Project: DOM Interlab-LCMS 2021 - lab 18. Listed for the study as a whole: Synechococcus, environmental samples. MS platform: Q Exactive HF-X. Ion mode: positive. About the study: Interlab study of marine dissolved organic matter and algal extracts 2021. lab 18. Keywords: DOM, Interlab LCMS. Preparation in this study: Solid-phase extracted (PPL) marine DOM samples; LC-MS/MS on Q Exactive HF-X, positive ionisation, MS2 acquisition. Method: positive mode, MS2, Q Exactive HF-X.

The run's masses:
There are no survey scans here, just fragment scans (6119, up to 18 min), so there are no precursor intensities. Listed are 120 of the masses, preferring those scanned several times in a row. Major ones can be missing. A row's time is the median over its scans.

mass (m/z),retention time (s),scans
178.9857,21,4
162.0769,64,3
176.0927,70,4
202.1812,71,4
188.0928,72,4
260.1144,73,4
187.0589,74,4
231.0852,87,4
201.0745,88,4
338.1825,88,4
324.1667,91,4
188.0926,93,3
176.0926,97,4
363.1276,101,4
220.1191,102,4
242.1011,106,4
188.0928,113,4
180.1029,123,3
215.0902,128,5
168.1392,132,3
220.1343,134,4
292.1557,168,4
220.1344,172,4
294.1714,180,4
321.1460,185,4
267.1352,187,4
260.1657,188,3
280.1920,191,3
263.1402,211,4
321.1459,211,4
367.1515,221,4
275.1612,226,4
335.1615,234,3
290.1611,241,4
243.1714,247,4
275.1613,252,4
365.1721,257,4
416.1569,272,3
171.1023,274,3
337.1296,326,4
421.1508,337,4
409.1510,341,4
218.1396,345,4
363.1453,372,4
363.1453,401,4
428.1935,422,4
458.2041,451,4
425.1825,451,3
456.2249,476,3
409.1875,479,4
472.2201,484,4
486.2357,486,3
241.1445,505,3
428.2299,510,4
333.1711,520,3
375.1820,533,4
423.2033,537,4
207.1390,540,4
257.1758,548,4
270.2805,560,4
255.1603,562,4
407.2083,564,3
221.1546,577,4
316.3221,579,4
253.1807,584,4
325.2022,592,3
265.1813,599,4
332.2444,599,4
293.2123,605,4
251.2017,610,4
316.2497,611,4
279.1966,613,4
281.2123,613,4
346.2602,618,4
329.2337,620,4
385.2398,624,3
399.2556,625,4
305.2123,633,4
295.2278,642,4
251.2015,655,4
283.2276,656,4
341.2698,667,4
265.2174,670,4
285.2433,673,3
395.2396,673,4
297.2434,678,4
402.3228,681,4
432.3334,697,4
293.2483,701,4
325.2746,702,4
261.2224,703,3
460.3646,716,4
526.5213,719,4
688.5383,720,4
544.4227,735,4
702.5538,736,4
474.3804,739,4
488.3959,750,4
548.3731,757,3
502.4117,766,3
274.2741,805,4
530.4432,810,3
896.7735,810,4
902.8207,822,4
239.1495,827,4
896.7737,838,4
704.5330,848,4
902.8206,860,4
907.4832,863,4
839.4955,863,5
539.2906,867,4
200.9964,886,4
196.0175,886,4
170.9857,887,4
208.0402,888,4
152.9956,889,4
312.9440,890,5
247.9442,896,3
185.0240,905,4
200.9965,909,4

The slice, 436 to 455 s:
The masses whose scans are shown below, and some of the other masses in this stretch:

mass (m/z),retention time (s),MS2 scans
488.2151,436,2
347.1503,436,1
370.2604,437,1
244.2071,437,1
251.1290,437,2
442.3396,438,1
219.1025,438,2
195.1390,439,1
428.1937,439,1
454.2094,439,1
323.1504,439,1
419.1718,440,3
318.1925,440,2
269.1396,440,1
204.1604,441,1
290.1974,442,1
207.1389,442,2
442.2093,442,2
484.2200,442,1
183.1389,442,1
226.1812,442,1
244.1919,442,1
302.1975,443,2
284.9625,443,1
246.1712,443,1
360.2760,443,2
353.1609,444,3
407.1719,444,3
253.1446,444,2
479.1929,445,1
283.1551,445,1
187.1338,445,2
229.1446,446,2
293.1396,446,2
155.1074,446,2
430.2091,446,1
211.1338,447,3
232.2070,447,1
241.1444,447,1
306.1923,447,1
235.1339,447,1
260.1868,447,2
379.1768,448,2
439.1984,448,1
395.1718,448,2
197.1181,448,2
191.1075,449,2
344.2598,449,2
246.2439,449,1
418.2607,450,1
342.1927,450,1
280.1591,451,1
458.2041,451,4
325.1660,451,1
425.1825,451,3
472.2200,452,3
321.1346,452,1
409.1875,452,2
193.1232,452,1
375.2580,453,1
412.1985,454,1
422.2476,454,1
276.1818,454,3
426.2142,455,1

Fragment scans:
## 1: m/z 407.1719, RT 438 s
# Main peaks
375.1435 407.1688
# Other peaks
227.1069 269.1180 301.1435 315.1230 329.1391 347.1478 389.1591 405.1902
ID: Ion formula C21H27O8+; adduct and structure open. May be an in-source fragment. Estimated probability 1.00.
Assigned peaks: 227.1069 C15H15O2+; 269.1180 C17H17O3+; 301.1435 C18H21O4+; 315.1230 C18H19O5+ loss of C3H8O3; 329.1391 C19H21O5+ loss of C2H6O3; 347.1478 C19H23O6+ loss of C2H4O2; 375.1435 C20H23O7+ loss of CH4O; 389.1591 C21H25O7+ loss of H2O; 407.1688 C21H27O8+ (precursor)

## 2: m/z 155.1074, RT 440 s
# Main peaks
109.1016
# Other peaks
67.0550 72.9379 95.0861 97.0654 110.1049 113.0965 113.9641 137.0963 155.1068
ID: Ion formula C9H15O2+; adduct and structure open. Estimated probability 1.00.
Assigned peaks: 67.0550 C5H7+ loss of C4H8O2; 95.0861 C7H11+ loss of C2H4O2; 97.0654 C6H9O+ loss of C3H6O; 109.1016 C8H13+ loss of CH2O2; 113.0965 C7H13O+ loss of C2H2O; 137.0963 C9H13O+ loss of H2O; 155.1068 C9H15O2+ (precursor)

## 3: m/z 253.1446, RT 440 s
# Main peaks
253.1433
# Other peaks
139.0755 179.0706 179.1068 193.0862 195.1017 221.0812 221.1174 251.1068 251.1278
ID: Likely formula C14H20O4 ([M+H]+, ion C14H21O4+). Estimated probability 0.92.
Assigned peaks: 139.0755 C8H11O2+; 179.0706 C10H11O3+ loss of C4H10O; 179.1068 C11H15O2+ loss of C3H6O2; 193.0862 C11H13O3+ loss of C3H8O; 195.1017 C11H15O3+ loss of C3H6O; 221.1174 C13H17O3+ loss of CH4O; 253.1433 C14H21O4+ (precursor)

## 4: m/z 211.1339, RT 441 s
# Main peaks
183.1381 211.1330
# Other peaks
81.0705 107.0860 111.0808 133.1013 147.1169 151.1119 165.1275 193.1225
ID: Ion formula C12H19O3+; adduct and structure open. Estimated probability 1.00.
Assigned peaks: 81.0705 C6H9+; 107.0860 C8H11+; 111.0808 C7H11O+; 133.1013 C10H13+ loss of C2H6O3; 147.1169 C11H15+ loss of CH2O2 + H2O; 151.1119 C10H15O+ loss of C2H4O2; 165.1275 C11H17O+ loss of CH2O2; 183.1381 C11H19O2+ loss of CO; 193.1225 C12H17O2+ loss of H2O; 211.1330 C12H19O3+ (precursor)

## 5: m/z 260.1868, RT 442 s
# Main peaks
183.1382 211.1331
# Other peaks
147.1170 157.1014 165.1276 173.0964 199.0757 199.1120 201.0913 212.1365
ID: Likely formula C13H22O4 ([M+NH4]+, ion C13H26NO4+). Estimated probability 0.99.
Assigned peaks: 147.1170 C11H15+; 157.1014 C12H13+; 165.1276 C11H17O+; 183.1382 C11H19O2+ loss of C2H7NO2; 211.1331 C12H19O3+

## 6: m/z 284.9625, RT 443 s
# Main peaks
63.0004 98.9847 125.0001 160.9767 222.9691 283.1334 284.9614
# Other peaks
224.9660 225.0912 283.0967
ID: Tentatively Tris(2-chloroethyl) phosphate, O=P(OCCCl)(OCCCl)OCCCl (C6H12Cl3O4P, [M+H]+). Estimated probability 0.69.
Chance of each structure for C6H12Cl3O4P [M+H]+: Tris(2-chloroethyl) phosphate, O=P(OCCCl)(OCCCl)OCCCl 0.69; something else 0.31

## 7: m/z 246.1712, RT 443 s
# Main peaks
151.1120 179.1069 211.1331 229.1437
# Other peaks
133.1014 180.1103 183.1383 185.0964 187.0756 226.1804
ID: Likely formula C12H20O4 ([M+NH4]+, ion C12H24NO4+). Estimated probability 0.99.
Assigned peaks: 133.1014 C10H13+; 151.1120 C10H15O+; 179.1069 C11H15O2+; 183.1383 C11H19O2+ loss of CH5NO2; 211.1331 C12H19O3+ loss of H2O + NH3; 229.1437 C12H21O4+ loss of NH3

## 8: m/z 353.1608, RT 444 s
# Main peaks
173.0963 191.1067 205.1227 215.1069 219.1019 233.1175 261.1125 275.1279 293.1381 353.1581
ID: Likely formula C18H24O7 ([M+H]+, ion C18H25O7+). Estimated probability 0.85.
Assigned peaks: 173.0963 C12H13O+; 191.1067 C12H15O2+; 205.1227 C13H17O2+; 215.1069 C14H15O2+; 219.1019 C13H15O3+; 233.1175 C14H17O3+; 261.1125 C15H17O4+ loss of C3H8O3; 275.1279 C16H19O4+ loss of C2H6O3; 293.1381 C16H21O5+ loss of C2H4O2; 353.1581 C18H25O7+ (precursor)

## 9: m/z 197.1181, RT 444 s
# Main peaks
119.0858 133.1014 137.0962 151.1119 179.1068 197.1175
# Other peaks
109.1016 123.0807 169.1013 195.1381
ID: Ion formula C11H17O3+; adduct and structure open. Estimated probability 1.00.
Assigned peaks: 109.1016 C8H13+ loss of C3H4O3; 119.0858 C9H11+ loss of C2H6O3; 123.0807 C8H11O+ loss of C3H6O2; 133.1014 C10H13+ loss of CH2O2 + H2O; 137.0962 C9H13O+ loss of C2H4O2; 151.1119 C10H15O+ loss of CH2O2; 179.1068 C11H15O2+ loss of H2O; 197.1175 C11H17O3+ (precursor)

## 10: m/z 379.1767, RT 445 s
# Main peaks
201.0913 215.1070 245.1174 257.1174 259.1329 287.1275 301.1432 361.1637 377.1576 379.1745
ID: Likely formula C20H26O7 ([M+H]+, ion C20H27O7+). Estimated probability 0.94.
Assigned peaks: 201.0913 C13H13O2+; 215.1070 C14H15O2+; 245.1174 C15H17O3+; 257.1174 C16H17O3+; 259.1329 C16H19O3+; 287.1275 C17H19O4+ loss of C3H8O3; 301.1432 C18H21O4+ loss of C2H6O3; 361.1637 C20H25O6+ loss of H2O; 379.1745 C20H27O7+ (precursor)

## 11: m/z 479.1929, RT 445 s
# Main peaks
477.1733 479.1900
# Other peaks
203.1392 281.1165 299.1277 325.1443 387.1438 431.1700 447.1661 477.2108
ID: Tentative composition C24H31O10+. Estimated probability 0.81.
Assigned peaks: 281.1165 C18H17O3+; 299.1277 C18H19O4+; 325.1443 C20H21O4+; 387.1438 C21H23O7+ loss of C3H8O3; 431.1700 C23H27O8+ loss of CH4O2; 447.1661 C23H27O9+ loss of CH4O; 479.1900 C24H31O10+ (precursor)

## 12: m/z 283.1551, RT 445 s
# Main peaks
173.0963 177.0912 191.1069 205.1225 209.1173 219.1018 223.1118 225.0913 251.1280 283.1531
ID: Likely formula C15H22O5 ([M+H]+, ion C15H23O5+). Estimated probability 0.95.
Assigned peaks: 173.0963 C12H13O+; 177.0912 C11H13O2+; 191.1069 C12H15O2+ loss of C3H8O3; 205.1225 C13H17O2+ loss of C2H6O3; 209.1173 C12H17O3+ loss of C3H6O2; 219.1018 C13H15O3+; 251.1280 C14H19O4+ loss of CH4O; 283.1531 C15H23O5+ (precursor)

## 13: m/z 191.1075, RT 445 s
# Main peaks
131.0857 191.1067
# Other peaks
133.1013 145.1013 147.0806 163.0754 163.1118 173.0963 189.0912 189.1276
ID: Ion formula C12H15O2+; adduct and structure open. Estimated probability 1.00.
Assigned peaks: 131.0857 C10H11+ loss of C2H4O2; 133.1013 C10H13+ loss of C2H2O2; 145.1013 C11H13+ loss of CH2O2; 147.0806 C10H11O+ loss of C2H4O; 163.0754 C10H11O2+ loss of C2H4; 163.1118 C11H15O+ loss of CO; 173.0963 C12H13O+ loss of H2O; 191.1067 C12H15O2+ (precursor)

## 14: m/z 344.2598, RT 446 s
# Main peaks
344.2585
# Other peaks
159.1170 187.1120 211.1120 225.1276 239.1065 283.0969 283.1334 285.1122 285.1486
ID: Tentative composition C22H34NO2+.

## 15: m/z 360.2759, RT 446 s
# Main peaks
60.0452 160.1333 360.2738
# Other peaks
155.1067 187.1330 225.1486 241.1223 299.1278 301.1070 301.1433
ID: Likely formula C19H37NO5 ([M+H]+, ion C19H38NO5+). Estimated probability 0.72.
Assigned peaks: 60.0452 C2H6NO+; 155.1067 C9H15O2+; 160.1333 C8H18NO2+; 187.1330 C10H19O3+; 360.2738 C19H38NO5+ (precursor)

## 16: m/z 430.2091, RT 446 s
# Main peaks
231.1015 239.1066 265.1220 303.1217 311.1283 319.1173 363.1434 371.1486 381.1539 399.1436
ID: Tentative composition C20H32NO9+. Estimated probability 0.56.
Assigned peaks: 231.1015 C14H15O3+; 265.1220 C18H17O2+; 303.1217 C17H19O5+; 311.1283 C19H19O4+; 319.1173 C17H19O6+; 363.1434 C19H23O7+; 381.1539 C19H25O8+

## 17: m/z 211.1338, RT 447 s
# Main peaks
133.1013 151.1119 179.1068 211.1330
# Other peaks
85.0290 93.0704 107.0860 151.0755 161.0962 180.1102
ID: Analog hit: Methyl jasmonate | CCC=CCC1C(=O)CCC1CC(=O)OC | [M+H]+ | delta -14.0157 | -CH2. (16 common, 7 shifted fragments) Formula C12H18O3, [M+H]+. Treat the relationship as a lead only.
Assigned peaks: 93.0704 C7H9+; 107.0860 C8H11+; 133.1013 C10H13+ loss of C2H6O3; 151.0755 C9H11O2+ loss of C3H8O; 151.1119 C10H15O+ loss of C2H4O2; 161.0962 C11H13O+; 179.1068 C11H15O2+ loss of CH4O; 211.1330 C12H19O3+ (precursor)

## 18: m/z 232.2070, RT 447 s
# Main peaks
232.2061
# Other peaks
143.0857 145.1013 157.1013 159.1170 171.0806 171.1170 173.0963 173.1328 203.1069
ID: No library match. Formula: undetermined. Neutral losses: C3H9N to 173.1328. Small ions: 173.1328 C13H17+, 159.1170 C12H15+, 145.1013 C11H13+.

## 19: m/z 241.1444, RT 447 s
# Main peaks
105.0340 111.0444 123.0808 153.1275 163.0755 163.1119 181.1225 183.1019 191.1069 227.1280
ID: Likely formula C13H20O4 ([M+H]+, ion C13H21O4+). Estimated probability 0.95.
Assigned peaks: 105.0340 C7H5O+; 111.0444 C6H7O2+; 123.0808 C8H11O+; 153.1275 C10H17O+ loss of C3H4O3; 163.0755 C10H11O2+; 163.1119 C11H15O+ loss of C2H6O3; 181.1225 C11H17O2+ loss of C2H4O2; 183.1019 C10H15O3+ loss of C3H6O; 191.1069 C12H15O2+; 227.1280 C12H19O4+ loss of CH2

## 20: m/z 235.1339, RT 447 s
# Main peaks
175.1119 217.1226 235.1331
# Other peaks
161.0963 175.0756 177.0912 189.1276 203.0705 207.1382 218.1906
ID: Appears at about the same time as scan 3, and the two masses fit one molecule, C14H20O4, as [M+H]+ there and [M+H-H2O]+ here. That would make the ion C14H19O3+.
Assigned peaks: 161.0963 C11H13O+ loss of C3H6O2; 175.0756 C11H11O2+ loss of C3H8O; 175.1119 C12H15O+ loss of C2H4O2; 177.0912 C11H13O2+ loss of C3H6O; 189.1276 C13H17O+ loss of CH2O2; 207.1382 C13H19O2+ loss of CO; 217.1226 C14H17O2+ loss of H2O; 235.1331 C14H19O3+ (precursor)

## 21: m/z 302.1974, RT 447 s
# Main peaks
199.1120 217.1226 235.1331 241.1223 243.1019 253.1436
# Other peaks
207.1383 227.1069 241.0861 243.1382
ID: Likely formula C15H24O5 ([M+NH4]+, ion C15H28NO5+). Estimated probability 0.99.
Assigned peaks: 199.1120 C14H15O+; 207.1383 C13H19O2+; 217.1226 C14H17O2+; 235.1331 C14H19O3+; 253.1436 C14H21O4+

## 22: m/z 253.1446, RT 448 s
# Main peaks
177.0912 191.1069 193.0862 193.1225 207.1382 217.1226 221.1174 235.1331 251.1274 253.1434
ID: Ion formula C14H21O4+; adduct and structure open. Estimated probability 0.99.
Assigned peaks: 177.0912 C11H13O2+ loss of C3H8O2; 191.1069 C12H15O2+ loss of C2H6O2; 193.0862 C11H13O3+ loss of C3H8O; 193.1225 C12H17O2+ loss of C2H4O2; 207.1382 C13H19O2+ loss of CH2O2; 217.1226 C14H17O2+ loss of 2 H2O; 221.1174 C13H17O3+ loss of CH4O; 235.1331 C14H19O3+ loss of H2O; 253.1434 C14H21O4+ (precursor)

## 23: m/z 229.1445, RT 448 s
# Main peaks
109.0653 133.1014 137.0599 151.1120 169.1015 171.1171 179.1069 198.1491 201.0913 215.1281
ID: Likely formula C12H20O4 ([M+H]+, ion C12H21O4+).

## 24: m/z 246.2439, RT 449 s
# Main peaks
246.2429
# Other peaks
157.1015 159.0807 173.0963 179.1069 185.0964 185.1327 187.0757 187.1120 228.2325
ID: Tentative composition C14H32NO2+.

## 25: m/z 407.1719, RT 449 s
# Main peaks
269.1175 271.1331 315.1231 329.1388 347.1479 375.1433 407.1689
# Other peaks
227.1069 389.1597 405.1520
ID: Tentative composition C21H27O8+. Estimated probability 0.89.
Assigned peaks: 227.1069 C15H15O2+; 269.1175 C17H17O3+; 271.1331 C17H19O3+; 315.1231 C18H19O5+ loss of C3H8O3; 329.1388 C19H21O5+ loss of C2H6O3; 347.1479 C19H23O6+ loss of C2H4O2; 375.1433 C20H23O7+ loss of CH4O; 389.1597 C21H25O7+ loss of H2O; 407.1689 C21H27O8+ (precursor)

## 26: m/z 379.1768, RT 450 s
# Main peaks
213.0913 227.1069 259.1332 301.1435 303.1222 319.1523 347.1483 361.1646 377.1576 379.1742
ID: Likely formula C20H26O7 ([M+H]+, ion C20H27O7+). Estimated probability 0.94.
Chance of each structure for C20H26O7 [M+H]+: COC1C2OC(=O)C(C2C(C)C)C2C3OC3C3(CC(C(C)=O)C(=O)O3)C12C (in silico) 0.12; C=C(C)C1(O)OC2CC3(C)OC(=CC3=O)C(C)C(OC)C3OC(=O)C1(C)C23 0.06; CC=C1CC2(OC1=O)C1OC1C1(O)C3C(=O)OC(C3C(C)C)C(OC)C21C (in silico) 0.03; CCC1CC2(OC1=O)C1OC1C1C3C(=O)OC(C(OC)C12C)C31OC1(C)C (in silico) 0.03; something else 0.76
Assigned peaks: 213.0913 C14H13O2+; 227.1069 C15H15O2+; 259.1332 C16H19O3+; 301.1435 C18H21O4+ loss of C2H6O3; 303.1222 C17H19O5+ loss of C3H8O2; 347.1483 C19H23O6+ loss of CH4O; 361.1646 C20H25O6+ loss of H2O; 379.1742 C20H27O7+ (precursor)

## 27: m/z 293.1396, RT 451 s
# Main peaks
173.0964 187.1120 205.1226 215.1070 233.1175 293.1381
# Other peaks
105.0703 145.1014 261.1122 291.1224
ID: Ion formula C16H21O5+; adduct and structure open. Estimated probability 1.00.
Assigned peaks: 105.0703 C8H9+; 145.1014 C11H13+; 173.0964 C12H13O+; 187.1120 C13H15O+; 205.1226 C13H17O2+ loss of C3H4O3; 215.1070 C14H15O2+ loss of C2H6O3; 233.1175 C14H17O3+ loss of C2H4O2; 261.1122 C15H17O4+ loss of CH4O; 293.1381 C16H21O5+ (precursor)

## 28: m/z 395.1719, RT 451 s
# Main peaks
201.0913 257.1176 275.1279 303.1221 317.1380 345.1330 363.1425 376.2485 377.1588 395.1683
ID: Likely formula C20H26O8 ([M+H]+, ion C20H27O8+). Estimated probability 0.96.
Assigned peaks: 201.0913 C13H13O2+; 257.1176 C16H17O3+; 275.1279 C16H19O4+; 303.1221 C17H19O5+ loss of C3H8O3; 317.1380 C18H21O5+ loss of C2H6O3; 345.1330 C19H21O6+; 377.1588 C20H25O7+ loss of H2O; 395.1683 C20H27O8+ (precursor)

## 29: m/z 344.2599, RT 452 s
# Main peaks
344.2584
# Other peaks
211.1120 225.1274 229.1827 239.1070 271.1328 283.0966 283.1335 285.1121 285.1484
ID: Tentative composition C22H34NO2+.

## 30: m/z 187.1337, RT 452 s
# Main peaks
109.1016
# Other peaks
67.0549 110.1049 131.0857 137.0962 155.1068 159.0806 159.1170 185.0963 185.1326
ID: Likely formula C10H18O3 ([M+H]+, ion C10H19O3+). Estimated probability 0.88.
Assigned peaks: 67.0549 C5H7+; 109.1016 C8H13+ loss of C2H6O3; 137.0962 C9H13O+; 155.1068 C9H15O2+ loss of CH4O

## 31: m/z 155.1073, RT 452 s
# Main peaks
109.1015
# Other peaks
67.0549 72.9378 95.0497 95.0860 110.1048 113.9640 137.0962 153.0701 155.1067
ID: Ion formula C9H15O2+; adduct and structure open. Estimated probability 1.00.
Assigned peaks: 67.0549 C5H7+ loss of C4H8O2; 109.1015 C8H13+ loss of CH2O2; 137.0962 C9H13O+ loss of H2O; 155.1067 C9H15O2+ (precursor)

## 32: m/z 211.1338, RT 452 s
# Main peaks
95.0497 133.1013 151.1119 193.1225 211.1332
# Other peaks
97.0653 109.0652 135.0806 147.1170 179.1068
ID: Ion formula C12H19O3+; adduct and structure open. Estimated probability 1.00.
Assigned peaks: 95.0497 C6H7O+; 97.0653 C6H9O+; 109.0652 C7H9O+; 133.1013 C10H13+ loss of C2H6O3; 135.0806 C9H11O+ loss of C3H8O2; 147.1170 C11H15+ loss of CH2O2 + H2O; 151.1119 C10H15O+ loss of C2H4O2; 179.1068 C11H15O2+ loss of CH4O; 193.1225 C12H17O2+ loss of H2O; 211.1332 C12H19O3+ (precursor)

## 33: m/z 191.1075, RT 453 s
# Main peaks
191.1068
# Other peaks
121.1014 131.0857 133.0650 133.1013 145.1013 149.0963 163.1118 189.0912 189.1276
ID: Ion formula C12H15O2+; adduct and structure open. Estimated probability 1.00.
Assigned peaks: 121.1014 C9H13+ loss of C3H2O2; 131.0857 C10H11+ loss of C2H4O2; 133.0650 C9H9O+ loss of C3H6O; 133.1013 C10H13+ loss of C2H2O2; 145.1013 C11H13+ loss of CH2O2; 149.0963 C10H13O+ loss of C2H2O; 163.1118 C11H15O+ loss of CO; 191.1068 C12H15O2+ (precursor)

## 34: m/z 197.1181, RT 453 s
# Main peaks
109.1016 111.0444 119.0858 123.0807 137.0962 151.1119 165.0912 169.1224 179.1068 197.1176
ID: Ion formula C11H17O3+; adduct and structure open. Estimated probability 0.99.
Assigned peaks: 109.1016 C8H13+ loss of C3H4O3; 111.0444 C6H7O2+ loss of C5H10O; 119.0858 C9H11+ loss of C2H6O3; 123.0807 C8H11O+ loss of C3H6O2; 137.0962 C9H13O+ loss of C2H4O2; 151.1119 C10H15O+ loss of CH2O2; 165.0912 C10H13O2+ loss of CH4O; 169.1224 C10H17O2+ loss of CO; 179.1068 C11H15O2+ loss of H2O; 197.1176 C11H17O3+ (precursor)

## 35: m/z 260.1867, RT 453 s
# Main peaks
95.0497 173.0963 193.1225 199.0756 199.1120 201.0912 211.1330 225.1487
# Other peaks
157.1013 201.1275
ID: Likely formula C13H22O4 ([M+NH4]+, ion C13H26NO4+).

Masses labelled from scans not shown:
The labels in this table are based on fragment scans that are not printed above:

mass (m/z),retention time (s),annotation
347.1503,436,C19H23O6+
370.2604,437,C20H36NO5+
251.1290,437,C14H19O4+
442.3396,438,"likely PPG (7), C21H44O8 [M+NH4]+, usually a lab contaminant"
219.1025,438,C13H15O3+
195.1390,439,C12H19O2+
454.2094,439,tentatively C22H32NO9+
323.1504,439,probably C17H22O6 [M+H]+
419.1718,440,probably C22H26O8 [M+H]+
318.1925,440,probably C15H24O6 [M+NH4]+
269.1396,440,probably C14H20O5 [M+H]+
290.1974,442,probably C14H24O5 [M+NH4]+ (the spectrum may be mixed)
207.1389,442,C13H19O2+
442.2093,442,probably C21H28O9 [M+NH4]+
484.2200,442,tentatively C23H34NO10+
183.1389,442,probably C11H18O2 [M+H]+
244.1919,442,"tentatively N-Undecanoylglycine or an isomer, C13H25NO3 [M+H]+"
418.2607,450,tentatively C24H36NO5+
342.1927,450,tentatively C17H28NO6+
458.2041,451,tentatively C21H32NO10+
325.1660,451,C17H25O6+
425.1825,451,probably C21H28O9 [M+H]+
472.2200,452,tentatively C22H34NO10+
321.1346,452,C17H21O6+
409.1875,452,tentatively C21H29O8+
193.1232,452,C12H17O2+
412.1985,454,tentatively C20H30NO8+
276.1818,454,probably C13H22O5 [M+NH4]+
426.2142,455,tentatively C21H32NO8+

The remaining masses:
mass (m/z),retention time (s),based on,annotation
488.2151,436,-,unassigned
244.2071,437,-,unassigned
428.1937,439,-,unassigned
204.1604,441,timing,probably [M+NH4]+ of the molecule that gives 187.1338 (C10H18O3)
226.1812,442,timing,probably [M+H-H2O]+ of the molecule that gives 244.1919 (tentatively N-Undecanoylglycine or an isomer)
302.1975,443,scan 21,probably C15H24O5 [M+NH4]+
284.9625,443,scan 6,"tentatively Tris(2-chloroethyl) phosphate, C6H12Cl3O4P [M+H]+, usually a lab contaminant"
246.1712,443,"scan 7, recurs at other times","probably C12H20O4 [M+NH4]+ (perhaps background, or a peak's tail)"
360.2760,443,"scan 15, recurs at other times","probably C19H37NO5 [M+H]+ (perhaps background, or a peak's tail)"
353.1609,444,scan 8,probably C18H24O7 [M+H]+
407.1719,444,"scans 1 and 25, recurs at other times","C21H27O8+ (perhaps background, or a peak's tail)"
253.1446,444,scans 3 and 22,probably C14H20O4 [M+H]+
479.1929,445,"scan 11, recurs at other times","tentatively C24H31O10+ (perhaps background, or a peak's tail)"
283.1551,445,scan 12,probably C15H22O5 [M+H]+
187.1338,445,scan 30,probably C10H18O3 [M+H]+
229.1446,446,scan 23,probably C12H20O4 [M+H]+
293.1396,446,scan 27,C16H21O5+
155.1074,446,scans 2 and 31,C9H15O2+
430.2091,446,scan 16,tentatively C20H32NO9+
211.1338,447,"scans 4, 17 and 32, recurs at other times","probably C12H18O3 [M+H]+ (perhaps background, or a peak's tail)"
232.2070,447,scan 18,unassigned
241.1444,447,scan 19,probably C13H20O4 [M+H]+
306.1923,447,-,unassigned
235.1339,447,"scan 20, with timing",probably [M+H-H2O]+ of the molecule that gives 253.1446 (C14H20O4)
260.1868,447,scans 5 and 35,probably C13H22O4 [M+NH4]+
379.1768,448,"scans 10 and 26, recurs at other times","probably C20H26O7 [M+H]+ (perhaps background, or a peak's tail)"
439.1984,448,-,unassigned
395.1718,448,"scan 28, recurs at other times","probably C20H26O8 [M+H]+ (perhaps background, or a peak's tail)"
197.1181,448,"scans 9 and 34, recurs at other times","C11H17O3+ (perhaps background, or a peak's tail)"
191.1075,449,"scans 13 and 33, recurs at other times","C12H15O2+ (perhaps background, or a peak's tail)"
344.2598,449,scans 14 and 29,tentatively C22H34NO2+
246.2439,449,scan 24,tentatively C14H32NO2+
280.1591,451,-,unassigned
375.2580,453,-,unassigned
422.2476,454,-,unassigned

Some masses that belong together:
- At 442 s, 2 masses probably come from one molecule, tentatively N-Undecanoylglycine or an isomer (C13H25NO3): 244.1919 [M+H]+ and 226.1812 [M+H-H2O]+.
- At 444 s, 2 masses probably come from one molecule, C14H20O4: 253.1446 [M+H]+ and 235.1339 [M+H-H2O]+.
- At 445 s, 2 masses probably come from one molecule, C10H18O3: 187.1338 [M+H]+ and 204.1604 [M+NH4]+.